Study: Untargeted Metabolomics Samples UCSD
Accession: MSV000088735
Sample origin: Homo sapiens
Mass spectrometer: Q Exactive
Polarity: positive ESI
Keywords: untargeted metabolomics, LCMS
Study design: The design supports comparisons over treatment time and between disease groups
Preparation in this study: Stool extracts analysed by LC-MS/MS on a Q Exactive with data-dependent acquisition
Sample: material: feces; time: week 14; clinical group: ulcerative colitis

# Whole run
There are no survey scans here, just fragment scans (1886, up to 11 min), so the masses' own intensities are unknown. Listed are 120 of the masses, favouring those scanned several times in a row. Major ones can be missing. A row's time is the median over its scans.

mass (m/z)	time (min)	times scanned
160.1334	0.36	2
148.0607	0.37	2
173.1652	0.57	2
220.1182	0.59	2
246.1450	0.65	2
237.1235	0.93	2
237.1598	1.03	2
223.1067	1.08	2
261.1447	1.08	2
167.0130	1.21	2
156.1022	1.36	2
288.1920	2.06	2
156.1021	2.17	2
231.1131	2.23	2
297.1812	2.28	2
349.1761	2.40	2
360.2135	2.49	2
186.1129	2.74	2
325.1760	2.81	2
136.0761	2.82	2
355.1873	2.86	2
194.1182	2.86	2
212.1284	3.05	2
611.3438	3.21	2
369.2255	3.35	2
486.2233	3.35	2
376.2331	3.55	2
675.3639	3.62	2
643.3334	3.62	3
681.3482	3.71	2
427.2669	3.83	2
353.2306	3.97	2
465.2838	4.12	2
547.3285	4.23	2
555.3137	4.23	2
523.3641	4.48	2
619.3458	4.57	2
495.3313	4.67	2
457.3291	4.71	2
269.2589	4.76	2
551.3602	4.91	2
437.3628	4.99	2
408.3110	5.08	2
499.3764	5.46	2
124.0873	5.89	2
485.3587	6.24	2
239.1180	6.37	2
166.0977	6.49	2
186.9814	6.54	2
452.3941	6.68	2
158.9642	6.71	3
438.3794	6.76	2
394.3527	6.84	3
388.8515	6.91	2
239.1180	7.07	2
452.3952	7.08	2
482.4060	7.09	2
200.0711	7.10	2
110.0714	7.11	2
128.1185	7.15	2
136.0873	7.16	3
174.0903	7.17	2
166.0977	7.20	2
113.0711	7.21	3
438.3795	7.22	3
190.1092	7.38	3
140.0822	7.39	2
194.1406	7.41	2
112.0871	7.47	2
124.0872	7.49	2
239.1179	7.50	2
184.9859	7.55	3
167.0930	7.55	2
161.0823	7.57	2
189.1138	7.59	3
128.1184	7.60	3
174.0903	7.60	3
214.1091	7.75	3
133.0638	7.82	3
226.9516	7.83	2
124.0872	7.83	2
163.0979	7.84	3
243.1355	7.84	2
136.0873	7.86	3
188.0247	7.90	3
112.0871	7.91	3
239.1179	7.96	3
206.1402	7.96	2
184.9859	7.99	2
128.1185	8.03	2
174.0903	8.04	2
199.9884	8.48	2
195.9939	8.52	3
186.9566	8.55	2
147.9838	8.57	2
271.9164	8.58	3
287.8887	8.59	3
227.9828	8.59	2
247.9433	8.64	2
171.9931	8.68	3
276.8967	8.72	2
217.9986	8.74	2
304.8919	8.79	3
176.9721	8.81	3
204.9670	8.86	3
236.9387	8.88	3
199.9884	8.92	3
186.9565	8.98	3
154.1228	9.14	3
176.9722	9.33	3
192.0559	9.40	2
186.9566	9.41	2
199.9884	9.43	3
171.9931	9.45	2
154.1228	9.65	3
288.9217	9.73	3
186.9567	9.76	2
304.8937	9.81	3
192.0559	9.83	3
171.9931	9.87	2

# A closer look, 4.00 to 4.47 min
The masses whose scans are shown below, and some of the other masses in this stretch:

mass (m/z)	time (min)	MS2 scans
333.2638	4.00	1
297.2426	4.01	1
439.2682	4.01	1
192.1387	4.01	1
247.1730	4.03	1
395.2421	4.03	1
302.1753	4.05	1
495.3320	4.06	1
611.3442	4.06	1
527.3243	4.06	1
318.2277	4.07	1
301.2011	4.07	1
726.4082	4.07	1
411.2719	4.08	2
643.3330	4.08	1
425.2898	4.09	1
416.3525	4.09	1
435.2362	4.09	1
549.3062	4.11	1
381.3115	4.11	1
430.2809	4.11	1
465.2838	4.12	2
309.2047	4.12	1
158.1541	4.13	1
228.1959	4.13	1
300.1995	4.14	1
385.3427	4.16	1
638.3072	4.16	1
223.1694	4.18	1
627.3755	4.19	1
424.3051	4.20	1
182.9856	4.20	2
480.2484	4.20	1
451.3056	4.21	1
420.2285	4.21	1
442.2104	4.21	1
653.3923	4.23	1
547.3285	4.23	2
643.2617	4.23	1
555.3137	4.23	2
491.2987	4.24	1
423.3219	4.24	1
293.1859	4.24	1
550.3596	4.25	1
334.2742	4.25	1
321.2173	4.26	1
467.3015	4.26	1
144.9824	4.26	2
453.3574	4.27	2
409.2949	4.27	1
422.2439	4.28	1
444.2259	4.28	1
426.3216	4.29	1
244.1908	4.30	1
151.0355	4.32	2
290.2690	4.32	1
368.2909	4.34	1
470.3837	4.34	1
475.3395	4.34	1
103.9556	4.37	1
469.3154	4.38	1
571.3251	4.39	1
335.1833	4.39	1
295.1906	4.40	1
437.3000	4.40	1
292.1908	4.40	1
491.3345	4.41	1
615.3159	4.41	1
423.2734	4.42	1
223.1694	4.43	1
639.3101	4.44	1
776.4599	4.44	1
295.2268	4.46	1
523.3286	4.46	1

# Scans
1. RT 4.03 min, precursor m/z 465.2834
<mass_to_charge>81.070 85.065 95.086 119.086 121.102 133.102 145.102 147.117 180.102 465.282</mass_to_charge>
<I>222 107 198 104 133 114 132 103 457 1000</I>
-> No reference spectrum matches. Formula: undetermined. By mass alone: 147.117 C11H15+, 145.102 C11H13+, 133.102 C10H13+, 121.102 C9H13+, 119.086 C9H11+, 95.086 C7H11+, 85.065 C5H9O+, 81.070 C6H9+.

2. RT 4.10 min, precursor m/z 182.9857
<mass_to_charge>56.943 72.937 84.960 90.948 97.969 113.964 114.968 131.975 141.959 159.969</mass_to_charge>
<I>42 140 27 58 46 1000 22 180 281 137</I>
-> Likely inorganic or metal-containing ion.

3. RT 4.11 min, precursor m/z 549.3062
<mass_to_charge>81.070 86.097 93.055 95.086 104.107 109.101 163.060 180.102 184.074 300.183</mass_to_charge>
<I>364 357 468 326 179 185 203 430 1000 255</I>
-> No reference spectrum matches. Formula: undetermined. By mass alone: 163.060 C6H11O5+, 109.101 C8H13+, 104.107 C5H14NO+, 95.086 C7H11+, 93.055 C3H9O3+, 86.097 C5H12N+, 81.070 C6H9+. Possible markers: 163.060 (hexose oxonium), 104.107 (choline).

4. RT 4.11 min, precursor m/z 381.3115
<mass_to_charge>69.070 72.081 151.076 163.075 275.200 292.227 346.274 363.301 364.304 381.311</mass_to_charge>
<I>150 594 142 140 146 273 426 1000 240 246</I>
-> Ion formula C22H41N2O3+; adduct and structure open.
Annotated peaks: 381.311 C22H41N2O3+ precursor | 363.301 C22H39N2O2+ | 346.274 C22H36NO2+ | 292.227 C18H30NO2+ | 163.075 C10H11O2+ | 151.076 C9H11O2+ | 72.081 C4H10N+ | 69.070 C5H9+

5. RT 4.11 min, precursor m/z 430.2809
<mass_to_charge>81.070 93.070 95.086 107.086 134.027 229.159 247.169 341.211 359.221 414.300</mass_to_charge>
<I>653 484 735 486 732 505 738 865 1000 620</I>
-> Ion formula C22H40NO7+; adduct and structure open.
Annotated peaks: 359.221 C22H31O4+ | 341.211 C22H29O3+ | 229.159 C16H21O+ | 107.086 C8H11+ | 95.086 C7H11+ | 93.070 C7H9+ | 81.070 C6H9+

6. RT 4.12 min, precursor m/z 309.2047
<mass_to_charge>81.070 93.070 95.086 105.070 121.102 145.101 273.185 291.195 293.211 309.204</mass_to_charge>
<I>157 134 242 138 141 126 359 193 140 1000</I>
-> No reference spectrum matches. Formula: undetermined. Mass differences fit H2O to 291.195. By mass alone: 145.101 C11H13+, 121.102 C9H13+, 105.070 C8H9+, 95.086 C7H11+, 93.070 C7H9+, 81.070 C6H9+.

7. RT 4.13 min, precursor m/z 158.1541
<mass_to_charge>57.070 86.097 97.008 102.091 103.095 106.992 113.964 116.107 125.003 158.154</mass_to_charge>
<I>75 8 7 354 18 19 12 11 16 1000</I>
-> Likely formula C9H19NO ([M+H]+, ion C9H20NO+).
Annotated peaks: 158.154 C9H20NO+ precursor | 102.091 C5H12NO+ | 57.070 C4H9+

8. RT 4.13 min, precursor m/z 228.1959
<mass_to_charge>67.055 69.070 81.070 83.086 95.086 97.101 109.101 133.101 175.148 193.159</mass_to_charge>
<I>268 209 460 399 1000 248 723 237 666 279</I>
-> Ion formula C13H26NO2+; adduct and structure open. Class: Fatty Acyls.
Annotated peaks: 193.159 C13H21O+ | 175.148 C13H19+ | 133.101 C10H13+ | 109.101 C8H13+ | 97.101 C7H13+ | 95.086 C7H11+ | 83.086 C6H11+ | 81.070 C6H9+ | 69.070 C5H9+ | 67.055 C5H7+

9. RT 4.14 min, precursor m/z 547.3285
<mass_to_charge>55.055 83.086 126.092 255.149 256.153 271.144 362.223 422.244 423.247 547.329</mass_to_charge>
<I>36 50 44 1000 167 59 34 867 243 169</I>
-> Likely formula C32H42N4O4 ([M+H]+, ion C32H43N4O4+). Class: Tetrapyrroles and derivatives.
Annotated peaks: 547.329 C32H43N4O4+ precursor | 422.244 C25H32N3O3+ | 271.144 C16H19N2O2+ | 255.149 C16H19N2O+ | 126.092 C7H12NO+ | 83.086 C6H11+

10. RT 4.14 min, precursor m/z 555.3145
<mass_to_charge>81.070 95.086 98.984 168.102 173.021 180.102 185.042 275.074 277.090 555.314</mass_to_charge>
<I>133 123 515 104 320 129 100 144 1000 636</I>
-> Likely formula C27H48O10 ([M+Na]+, ion C27H48NaO10+). A better scan would help confirm this.
Annotated peaks: 555.314 C27H48NaO10+ precursor | 277.090 C9H18NaO8+ | 275.074 C9H16NaO8+ | 185.042 C6H10NaO5+ | 95.086 C7H11+ | 81.070 C6H9+

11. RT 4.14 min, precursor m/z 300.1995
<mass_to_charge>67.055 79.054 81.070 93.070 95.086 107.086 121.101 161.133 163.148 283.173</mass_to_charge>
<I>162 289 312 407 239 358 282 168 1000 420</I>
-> Ion formula C16H30NO2S+; adduct and structure open.
Annotated peaks: 283.173 C16H27O2S+ | 163.148 C12H19+ | 161.133 C12H17+ | 121.101 C9H13+ | 107.086 C8H11+ | 95.086 C7H11+ | 93.070 C7H9+ | 81.070 C6H9+ | 79.054 C6H7+ | 67.055 C5H7+

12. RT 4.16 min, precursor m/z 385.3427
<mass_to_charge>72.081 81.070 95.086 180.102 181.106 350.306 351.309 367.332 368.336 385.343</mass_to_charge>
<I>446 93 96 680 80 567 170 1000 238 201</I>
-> Likely formula C22H44N2O3 ([M+H]+, ion C22H45N2O3+).
Annotated peaks: 385.343 C22H45N2O3+ precursor | 367.332 C22H43N2O2+ | 350.306 C22H40NO2+ | 180.102 C10H14NO2+ | 95.086 C7H11+ | 81.070 C6H9+ | 72.081 C4H10N+

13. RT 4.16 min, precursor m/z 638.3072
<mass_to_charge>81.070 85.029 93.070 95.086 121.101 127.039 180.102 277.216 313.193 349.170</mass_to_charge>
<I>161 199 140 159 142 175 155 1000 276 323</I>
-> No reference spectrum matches. Ranked ion formulas (unconfirmed): C34H44N3O9+ 0.20. By mass alone: 127.039 C6H7O3+, 121.101 C9H13+, 95.086 C7H11+, 93.070 C7H9+, 85.029 C4H5O2+, 81.070 C6H9+.

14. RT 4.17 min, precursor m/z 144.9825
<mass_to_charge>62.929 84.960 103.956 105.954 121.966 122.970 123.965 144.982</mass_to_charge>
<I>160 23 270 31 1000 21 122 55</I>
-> Likely inorganic or metal-containing ion.

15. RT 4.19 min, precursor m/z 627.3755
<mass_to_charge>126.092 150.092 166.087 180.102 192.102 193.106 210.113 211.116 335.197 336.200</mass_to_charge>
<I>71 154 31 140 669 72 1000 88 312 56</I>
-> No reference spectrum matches. Ranked ion formulas (unconfirmed): C34H51N4O7+ 0.20. By mass alone: 150.092 C9H12NO+, 126.092 C7H12NO+.

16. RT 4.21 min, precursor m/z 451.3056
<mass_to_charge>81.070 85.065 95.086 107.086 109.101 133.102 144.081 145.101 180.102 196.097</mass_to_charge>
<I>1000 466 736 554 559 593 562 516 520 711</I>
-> Ion formula C26H43O6+; adduct and structure open.
Annotated peaks: 145.101 C11H13+ | 133.102 C10H13+ | 109.101 C8H13+ | 107.086 C8H11+ | 95.086 C7H11+ | 85.065 C5H9O+ | 81.070 C6H9+

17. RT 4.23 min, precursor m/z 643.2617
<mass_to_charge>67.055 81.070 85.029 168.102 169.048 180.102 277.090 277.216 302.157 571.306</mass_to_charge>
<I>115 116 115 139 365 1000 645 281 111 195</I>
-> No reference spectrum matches. Formula: undetermined. By mass alone: 85.029 C4H5O2+, 81.070 C6H9+, 67.055 C5H7+.

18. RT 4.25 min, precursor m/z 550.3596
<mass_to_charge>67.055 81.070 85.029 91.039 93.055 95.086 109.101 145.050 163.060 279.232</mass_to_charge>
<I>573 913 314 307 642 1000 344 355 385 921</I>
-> Appears at about the same time as scan 10, and together they fit one molecule, C27H48O10, as [M+Na]+ there and [M+NH4]+ here. So this ion is probably C27H52NO10+.
Annotated peaks: 279.232 C18H31O2+ | 163.060 C6H11O5+ | 145.050 C6H9O4+ | 109.101 C8H13+ | 95.086 C7H11+ | 93.055 C3H9O3+ | 91.039 C3H7O3+ | 85.029 C4H5O2+ | 81.070 C6H9+ | 67.055 C5H7+

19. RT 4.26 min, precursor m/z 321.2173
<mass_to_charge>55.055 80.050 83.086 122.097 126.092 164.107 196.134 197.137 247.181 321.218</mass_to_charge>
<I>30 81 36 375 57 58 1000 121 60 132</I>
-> Likely formula C18H28N2O3 ([M+H]+, ion C18H29N2O3+).
Annotated peaks: 321.218 C18H29N2O3+ precursor | 247.181 C15H23N2O+ | 196.134 C11H18NO2+ | 164.107 C10H14NO+ | 126.092 C7H12NO+ | 122.097 C8H12N+ | 80.050 C5H6N+

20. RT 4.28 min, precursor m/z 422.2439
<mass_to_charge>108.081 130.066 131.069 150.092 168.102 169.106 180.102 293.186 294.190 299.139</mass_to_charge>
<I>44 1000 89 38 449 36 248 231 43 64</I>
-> Likely formula C25H31N3O3 ([M+H]+, ion C25H32N3O3+).
Annotated peaks: 299.139 C17H19N2O3+ | 293.186 C16H25N2O3+ | 180.102 C10H14NO2+ | 168.102 C9H14NO2+ | 130.066 C9H8N+ | 108.081 C7H10N+

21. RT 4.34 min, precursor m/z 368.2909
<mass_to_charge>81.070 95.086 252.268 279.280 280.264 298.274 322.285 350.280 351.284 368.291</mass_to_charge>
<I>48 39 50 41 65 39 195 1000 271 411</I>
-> Likely formula C20H37N3O3 ([M+H]+, ion C20H38N3O3+).
Annotated peaks: 368.291 C20H38N3O3+ precursor | 350.280 C20H36N3O2+ | 322.285 C19H36N3O+ | 280.264 C18H34NO+ | 279.280 C18H35N2+ | 81.070 C6H9+

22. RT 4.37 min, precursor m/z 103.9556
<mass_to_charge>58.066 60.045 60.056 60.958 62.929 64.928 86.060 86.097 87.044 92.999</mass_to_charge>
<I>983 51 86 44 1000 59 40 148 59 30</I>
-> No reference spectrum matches. Formula: undetermined.

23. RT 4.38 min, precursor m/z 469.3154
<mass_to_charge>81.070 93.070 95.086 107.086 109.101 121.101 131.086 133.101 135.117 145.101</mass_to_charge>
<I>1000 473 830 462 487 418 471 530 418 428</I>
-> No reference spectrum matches. Ranked ion formulas (unconfirmed): C26H45O7+ 0.55. If C26H45O7+: assigned ions: 145.101 C11H13+, 135.117 C10H15+, 133.101 C10H13+, 131.086 C10H11+, 121.101 C9H13+, 109.101 C8H13+, 107.086 C8H11+, 95.086 C7H11+, 93.070 C7H9+, 81.070 C6H9+.

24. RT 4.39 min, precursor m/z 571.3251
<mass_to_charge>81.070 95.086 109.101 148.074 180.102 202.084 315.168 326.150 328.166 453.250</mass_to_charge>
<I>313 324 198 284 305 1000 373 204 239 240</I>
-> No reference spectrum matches. Formula: undetermined. By mass alone: 109.101 C8H13+, 95.086 C7H11+, 81.070 C6H9+.

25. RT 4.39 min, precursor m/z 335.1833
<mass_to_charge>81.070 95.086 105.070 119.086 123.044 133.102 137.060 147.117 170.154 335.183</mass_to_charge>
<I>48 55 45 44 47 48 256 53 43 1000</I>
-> Best ion formula, uncertain: C17H28NaO5+.
Structure candidates for C17H28O5 [M+Na]+, most likely first: Arteether, CCOC1OC2OC3(C)CCC4C(C)CCC(C1C)C24OO3: 16% | other: 84%
Annotated peaks: 335.183 C17H28NaO5+ precursor | 147.117 C11H15+ | 137.060 C8H9O2+ | 133.102 C10H13+ | 123.044 C7H7O2+ | 119.086 C9H11+ | 105.070 C8H9+ | 95.086 C7H11+ | 81.070 C6H9+

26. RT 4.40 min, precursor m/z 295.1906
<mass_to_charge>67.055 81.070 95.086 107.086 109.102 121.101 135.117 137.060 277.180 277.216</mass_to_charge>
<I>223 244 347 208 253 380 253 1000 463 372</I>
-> Ion formula C17H27O4+; adduct and structure open.
Annotated peaks: 277.180 C17H25O3+ | 137.060 C8H9O2+ | 135.117 C10H15+ | 121.101 C9H13+ | 109.102 C8H13+ | 107.086 C8H11+ | 95.086 C7H11+ | 81.070 C6H9+ | 67.055 C5H7+

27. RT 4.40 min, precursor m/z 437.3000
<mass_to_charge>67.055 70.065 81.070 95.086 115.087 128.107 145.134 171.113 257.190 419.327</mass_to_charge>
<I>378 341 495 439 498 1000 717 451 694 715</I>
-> Best ion formula, uncertain: C24H41N2O5+.
Annotated peaks: 257.190 C18H25O+ | 171.113 C8H15N2O2+ | 145.134 C7H17N2O+ | 128.107 C7H14NO+ | 115.087 C5H11N2O+ | 95.086 C7H11+ | 81.070 C6H9+ | 70.065 C4H8N+ | 67.055 C5H7+

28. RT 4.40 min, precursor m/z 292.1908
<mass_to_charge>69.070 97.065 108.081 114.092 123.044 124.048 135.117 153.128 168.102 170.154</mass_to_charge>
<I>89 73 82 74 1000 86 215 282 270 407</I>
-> [M+H]+ of C17H25NO3; best candidate, uncertain: N-[(3,4-dihydroxyphenyl)methyl]-8-methylnon-6-enamide, CC(C)C=CCCCCC(=O)NCc1ccc(O)c(O)c1.
Structure candidates for C17H25NO3 [M+H]+, most likely first: N-[(3,4-dihydroxyphenyl)methyl]-8-methylnon-6-enamide, CC(C)C=CCCCCC(=O)NCc1ccc(O)c(O)c1: 60% | other: 40%
Annotated peaks: 170.154 C10H20NO+ | 168.102 C9H14NO2+ | 153.128 C10H17O+ | 135.117 C10H15+ | 123.044 C7H7O2+ | 114.092 C6H12NO+ | 108.081 C7H10N+ | 97.065 C6H9O+ | 69.070 C5H9+

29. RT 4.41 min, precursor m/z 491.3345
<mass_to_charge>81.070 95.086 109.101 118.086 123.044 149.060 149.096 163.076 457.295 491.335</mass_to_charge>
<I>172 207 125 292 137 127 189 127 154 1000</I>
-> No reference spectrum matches. Formula: undetermined. By mass alone: 149.096 C10H13O+, 123.044 C7H7O2+, 118.086 C5H12NO2+, 109.101 C8H13+, 95.086 C7H11+, 81.070 C6H9+.

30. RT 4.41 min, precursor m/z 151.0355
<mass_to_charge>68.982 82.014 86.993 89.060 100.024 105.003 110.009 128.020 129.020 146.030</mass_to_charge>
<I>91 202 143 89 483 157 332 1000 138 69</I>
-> Likely magnesium adduct ion: MgC5H7N2O2+.

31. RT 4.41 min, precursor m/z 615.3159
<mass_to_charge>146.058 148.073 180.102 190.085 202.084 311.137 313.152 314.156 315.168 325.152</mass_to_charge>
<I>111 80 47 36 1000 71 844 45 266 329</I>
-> Likely Urobilinogen, CCC1=C(C)C(Cc2[nH]c(Cc3[nH]c(CC4NC(=O)C(C)=C4CC)c(C)c3CCC(=O)O)c(CCC(=O)O)c2C)NC1=O (C33H44N4O6, [M+Na]+). Class: Tetrapyrroles and derivatives.
Structure candidates for C33H44N4O6 [M+Na]+, most likely first: Urobilinogen, CCC1=C(C)C(Cc2[nH]c(Cc3[nH]c(CC4NC(=O)C(C)=C4CC)c(C)c3CCC(=O)O)c(CCC(=O)O)c2C)NC1=O: 72% | CCC1=C(C)C(Cc2[nH]c(Cc3[nH]c(CC4NC(=O)C(CC)=C4C)c(C)c3CCC(=O)O)c(CCC(=O)O)c2C)NC1=O: 8% | other: 20%
Annotated peaks: 325.152 C17H22N2NaO3+ | 315.168 C16H24N2NaO3+ | 313.152 C16H22N2NaO3+ | 311.137 C16H20N2NaO3+ | 202.084 C10H13NNaO2+ | 180.102 C10H14NO2+ | 148.073 C7H11NNaO+ | 146.058 C7H9NNaO+

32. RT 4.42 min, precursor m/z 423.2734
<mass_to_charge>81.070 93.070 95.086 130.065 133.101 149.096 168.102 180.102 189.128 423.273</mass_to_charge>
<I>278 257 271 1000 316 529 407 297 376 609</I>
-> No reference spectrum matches. Formula: undetermined. By mass alone: 149.096 C10H13O+, 133.101 C10H13+, 130.065 C9H8N+, 95.086 C7H11+, 93.070 C7H9+, 81.070 C6H9+. Possible markers: 130.065 (indole methylene).

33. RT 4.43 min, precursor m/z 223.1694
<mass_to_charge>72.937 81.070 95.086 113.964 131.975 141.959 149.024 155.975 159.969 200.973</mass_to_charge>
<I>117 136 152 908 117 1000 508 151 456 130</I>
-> Best ion formula, uncertain: C14H23O2+. A better scan would help confirm this. Some main peaks are unassigned, so the spectrum may be mixed.

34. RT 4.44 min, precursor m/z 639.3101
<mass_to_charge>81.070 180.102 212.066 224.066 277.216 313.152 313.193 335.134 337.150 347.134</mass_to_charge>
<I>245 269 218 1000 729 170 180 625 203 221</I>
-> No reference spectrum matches. Formula: undetermined. By mass alone: 81.070 C6H9+.

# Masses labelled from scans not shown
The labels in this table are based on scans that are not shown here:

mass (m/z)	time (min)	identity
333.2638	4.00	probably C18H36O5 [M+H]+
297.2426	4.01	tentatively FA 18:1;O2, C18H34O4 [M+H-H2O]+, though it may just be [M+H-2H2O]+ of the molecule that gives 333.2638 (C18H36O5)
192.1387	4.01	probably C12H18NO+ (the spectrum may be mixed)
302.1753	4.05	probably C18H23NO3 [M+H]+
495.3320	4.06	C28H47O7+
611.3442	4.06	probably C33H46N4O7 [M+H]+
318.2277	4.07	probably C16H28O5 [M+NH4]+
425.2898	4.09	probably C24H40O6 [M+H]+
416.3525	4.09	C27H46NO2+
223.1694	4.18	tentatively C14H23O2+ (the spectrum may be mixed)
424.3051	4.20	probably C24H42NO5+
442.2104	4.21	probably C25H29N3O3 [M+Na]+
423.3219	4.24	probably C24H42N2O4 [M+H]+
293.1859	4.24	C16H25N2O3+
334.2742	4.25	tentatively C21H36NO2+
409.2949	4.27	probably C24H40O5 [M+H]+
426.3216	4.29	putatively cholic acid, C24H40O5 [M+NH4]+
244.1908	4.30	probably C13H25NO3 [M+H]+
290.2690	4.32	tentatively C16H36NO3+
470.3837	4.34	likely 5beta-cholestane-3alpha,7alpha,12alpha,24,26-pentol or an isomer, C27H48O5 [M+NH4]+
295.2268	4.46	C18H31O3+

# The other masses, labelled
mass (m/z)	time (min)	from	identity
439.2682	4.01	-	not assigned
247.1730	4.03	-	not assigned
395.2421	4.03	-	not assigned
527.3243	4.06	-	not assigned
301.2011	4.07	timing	probably [M+H]+ of the molecule that gives 318.2277 (C16H28O5)
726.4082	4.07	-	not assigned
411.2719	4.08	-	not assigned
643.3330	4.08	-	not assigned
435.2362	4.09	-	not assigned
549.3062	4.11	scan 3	not assigned
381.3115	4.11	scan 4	C22H41N2O3+
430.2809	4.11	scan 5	C22H40NO7+
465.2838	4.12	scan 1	not assigned
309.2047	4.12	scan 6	not assigned
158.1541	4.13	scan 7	probably C9H19NO [M+H]+
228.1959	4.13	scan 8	C13H26NO2+
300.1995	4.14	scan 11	C16H30NO2S+
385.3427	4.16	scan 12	probably C22H44N2O3 [M+H]+
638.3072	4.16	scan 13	not assigned
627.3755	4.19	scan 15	not assigned
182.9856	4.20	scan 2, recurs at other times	probably an inorganic or metal-containing ion (perhaps background, or a peak's tail)
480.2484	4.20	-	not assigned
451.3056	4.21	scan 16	C26H43O6+
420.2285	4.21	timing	probably [M+H]+ of the molecule that gives 442.2104 (C25H29N3O3)
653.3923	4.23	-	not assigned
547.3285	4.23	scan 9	probably C32H42N4O4 [M+H]+
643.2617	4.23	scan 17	not assigned
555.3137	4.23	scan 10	probably C27H48O10 [M+Na]+
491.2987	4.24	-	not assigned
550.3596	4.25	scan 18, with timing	probably [M+NH4]+ of the molecule that gives 555.3137 (C27H48O10)
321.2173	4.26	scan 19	probably C18H28N2O3 [M+H]+
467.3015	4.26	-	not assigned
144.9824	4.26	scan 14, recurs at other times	probably an inorganic or metal-containing ion (perhaps background, or a peak's tail)
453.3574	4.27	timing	probably [M+H]+ of the molecule that gives 470.3837 (C27H48O5)
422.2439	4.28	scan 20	probably C25H31N3O3 [M+H]+
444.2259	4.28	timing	probably [M+Na]+ of the molecule that gives 422.2439 (C25H31N3O3)
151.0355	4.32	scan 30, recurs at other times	probably a magnesium adduct ion (perhaps background, or a peak's tail)
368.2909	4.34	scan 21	probably C20H37N3O3 [M+H]+
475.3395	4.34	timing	probably [M+Na]+ of the molecule that gives 470.3837 (C27H48O5)
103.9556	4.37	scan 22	not assigned
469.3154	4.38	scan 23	not assigned
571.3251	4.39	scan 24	not assigned
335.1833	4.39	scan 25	tentatively C17H28NaO5+
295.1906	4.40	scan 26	C17H27O4+
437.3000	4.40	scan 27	tentatively C24H41N2O5+
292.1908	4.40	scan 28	tentatively N-[(3,4-dihydroxyphenyl)methyl]-8-methylnon-6-enamide, C17H25NO3 [M+H]+
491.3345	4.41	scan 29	not assigned
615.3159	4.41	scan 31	likely Urobilinogen, C33H44N4O6 [M+Na]+
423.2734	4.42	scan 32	not assigned
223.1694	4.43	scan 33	tentatively C14H23O2+ (the spectrum may be mixed)
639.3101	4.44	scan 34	not assigned
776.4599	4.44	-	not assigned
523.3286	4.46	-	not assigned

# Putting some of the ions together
- At 4.07 min, 2 masses probably come from one molecule, C16H28O5: 318.2277 [M+NH4]+ and 301.2011 [M+H]+.
- At 4.21 min, 2 masses probably come from one molecule, C25H29N3O3: 442.2104 [M+Na]+ and 420.2285 [M+H]+.
- At 4.23 min, 2 masses probably come from one molecule, C27H48O10: 555.3137 [M+Na]+ and 550.3596 [M+NH4]+.
- At 4.28 min, 2 masses probably come from one molecule, C25H31N3O3: 422.2439 [M+H]+ and 444.2259 [M+Na]+.
- At 4.34 min, 3 masses probably come from one molecule, likely 5beta-cholestane-3alpha,7alpha,12alpha,24,26-pentol or an isomer (C27H48O5): 470.3837 [M+NH4]+, 453.3574 [M+H]+ and 475.3395 [M+Na]+.